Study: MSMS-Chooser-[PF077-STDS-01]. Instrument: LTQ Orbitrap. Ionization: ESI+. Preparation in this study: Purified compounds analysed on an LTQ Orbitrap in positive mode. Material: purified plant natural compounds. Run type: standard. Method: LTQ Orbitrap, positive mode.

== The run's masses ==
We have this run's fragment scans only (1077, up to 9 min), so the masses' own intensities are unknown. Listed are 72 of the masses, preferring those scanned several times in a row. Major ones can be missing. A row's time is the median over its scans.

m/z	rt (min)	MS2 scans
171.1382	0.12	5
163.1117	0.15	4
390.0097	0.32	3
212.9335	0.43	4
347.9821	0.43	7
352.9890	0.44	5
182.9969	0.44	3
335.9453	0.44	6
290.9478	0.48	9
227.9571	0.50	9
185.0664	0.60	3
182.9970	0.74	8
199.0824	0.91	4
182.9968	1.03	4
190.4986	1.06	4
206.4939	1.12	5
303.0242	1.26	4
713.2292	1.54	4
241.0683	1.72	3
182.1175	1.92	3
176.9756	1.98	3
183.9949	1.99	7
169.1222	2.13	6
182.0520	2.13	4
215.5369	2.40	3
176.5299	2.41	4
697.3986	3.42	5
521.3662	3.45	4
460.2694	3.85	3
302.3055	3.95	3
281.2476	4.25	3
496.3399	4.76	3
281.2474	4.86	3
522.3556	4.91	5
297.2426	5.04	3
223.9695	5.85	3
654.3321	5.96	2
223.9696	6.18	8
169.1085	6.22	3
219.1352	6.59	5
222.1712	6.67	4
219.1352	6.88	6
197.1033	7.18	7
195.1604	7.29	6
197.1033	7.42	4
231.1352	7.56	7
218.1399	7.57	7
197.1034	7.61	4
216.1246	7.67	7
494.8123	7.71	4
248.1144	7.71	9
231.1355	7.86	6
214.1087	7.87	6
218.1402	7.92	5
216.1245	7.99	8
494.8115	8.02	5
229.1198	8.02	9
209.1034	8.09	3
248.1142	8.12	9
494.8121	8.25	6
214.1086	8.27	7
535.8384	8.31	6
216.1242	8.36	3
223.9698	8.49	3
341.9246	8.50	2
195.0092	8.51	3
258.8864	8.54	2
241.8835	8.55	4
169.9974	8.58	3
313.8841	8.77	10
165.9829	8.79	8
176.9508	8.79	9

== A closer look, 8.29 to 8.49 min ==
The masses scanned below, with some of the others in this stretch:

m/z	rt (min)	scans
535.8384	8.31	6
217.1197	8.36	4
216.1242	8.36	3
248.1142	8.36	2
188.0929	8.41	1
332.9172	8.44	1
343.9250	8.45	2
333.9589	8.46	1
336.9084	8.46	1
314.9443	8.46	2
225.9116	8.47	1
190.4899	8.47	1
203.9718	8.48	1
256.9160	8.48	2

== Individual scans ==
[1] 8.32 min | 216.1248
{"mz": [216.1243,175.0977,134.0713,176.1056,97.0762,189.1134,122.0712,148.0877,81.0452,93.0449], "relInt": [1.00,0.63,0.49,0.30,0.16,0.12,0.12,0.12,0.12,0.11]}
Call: The ion is C11H14N5+. Confidence 1.00.
Peaks: 81.0452 = C4H5N2+; 93.0449 = C5H5N2+; 97.0762 = C5H9N2+; 122.0712 = C6H8N3+; 134.0713 = C7H8N3+; 148.0877 = C8H10N3+; 175.0977 = C9H11N4+; 189.1134 = C10H13N4+; 216.1243 = precursor

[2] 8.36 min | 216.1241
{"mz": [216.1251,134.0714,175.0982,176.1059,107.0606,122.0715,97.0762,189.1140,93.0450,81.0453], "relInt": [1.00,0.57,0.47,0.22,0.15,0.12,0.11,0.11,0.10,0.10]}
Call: The ion is C11H14N5+. Confidence 1.00.
Peaks: 81.0453 = C4H5N2+; 93.0450 = C5H5N2+; 97.0762 = C5H9N2+; 107.0606 = C6H7N2+; 122.0715 = C6H8N3+; 134.0714 = C7H8N3+; 175.0982 = C9H11N4+; 189.1140 = C10H13N4+; 216.1251 = precursor

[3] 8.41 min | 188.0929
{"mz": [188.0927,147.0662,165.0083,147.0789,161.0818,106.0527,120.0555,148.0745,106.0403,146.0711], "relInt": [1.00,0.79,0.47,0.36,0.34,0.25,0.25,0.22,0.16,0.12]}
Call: The ion is C9H10N5+. Confidence 0.98.
Peaks: 106.0403 = C5H4N3+; 120.0555 = C6H6N3+; 146.0711 = C8H8N3+; 147.0662 = C7H7N4+; 161.0818 = C8H9N4+; 188.0927 = precursor

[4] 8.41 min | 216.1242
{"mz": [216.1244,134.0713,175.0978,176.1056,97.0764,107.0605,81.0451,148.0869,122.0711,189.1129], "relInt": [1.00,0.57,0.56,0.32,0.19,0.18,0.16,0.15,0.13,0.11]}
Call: The ion is C11H14N5+. Confidence 1.00.
Peaks: 81.0451 = C4H5N2+; 97.0764 = C5H9N2+; 107.0605 = C6H7N2+; 122.0711 = C6H8N3+; 134.0713 = C7H8N3+; 148.0869 = C8H10N3+; 175.0978 = C9H11N4+; 189.1129 = C10H13N4+; 216.1244 = precursor

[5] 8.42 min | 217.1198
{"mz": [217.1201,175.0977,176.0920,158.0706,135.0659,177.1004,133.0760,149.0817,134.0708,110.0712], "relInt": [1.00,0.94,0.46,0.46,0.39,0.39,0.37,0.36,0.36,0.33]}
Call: The ion is C10H13N6+. Confidence 0.93.
Peaks: 110.0712 = C5H8N3+; 133.0760 = C8H9N2+; 134.0708 = C7H8N3+; 135.0659 = C6H7N4+; 149.0817 = C7H9N4+; 158.0706 = C9H8N3+; 175.0977 = C9H11N4+; 176.0920 = C8H10N5+; 217.1201 = precursor

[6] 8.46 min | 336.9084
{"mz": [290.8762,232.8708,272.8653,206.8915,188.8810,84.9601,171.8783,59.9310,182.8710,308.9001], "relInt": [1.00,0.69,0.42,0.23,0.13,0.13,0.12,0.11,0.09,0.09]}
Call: Likely inorganic or metal-containing ion. Confidence 0.80.

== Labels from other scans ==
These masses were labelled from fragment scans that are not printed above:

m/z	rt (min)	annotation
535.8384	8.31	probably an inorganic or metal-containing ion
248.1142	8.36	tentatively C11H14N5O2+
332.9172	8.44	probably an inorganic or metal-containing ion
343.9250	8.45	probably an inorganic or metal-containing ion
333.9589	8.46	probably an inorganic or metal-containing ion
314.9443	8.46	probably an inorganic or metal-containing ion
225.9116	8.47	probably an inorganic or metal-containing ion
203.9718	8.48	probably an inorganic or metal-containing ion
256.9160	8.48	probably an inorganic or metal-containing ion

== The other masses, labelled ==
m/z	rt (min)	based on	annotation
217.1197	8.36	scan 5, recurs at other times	C10H13N6+ (perhaps background, or a peak's tail)
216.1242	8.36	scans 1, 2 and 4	C11H14N5+
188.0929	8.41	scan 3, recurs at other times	C9H10N5+ (perhaps background, or a peak's tail)
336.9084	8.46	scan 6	probably an inorganic or metal-containing ion
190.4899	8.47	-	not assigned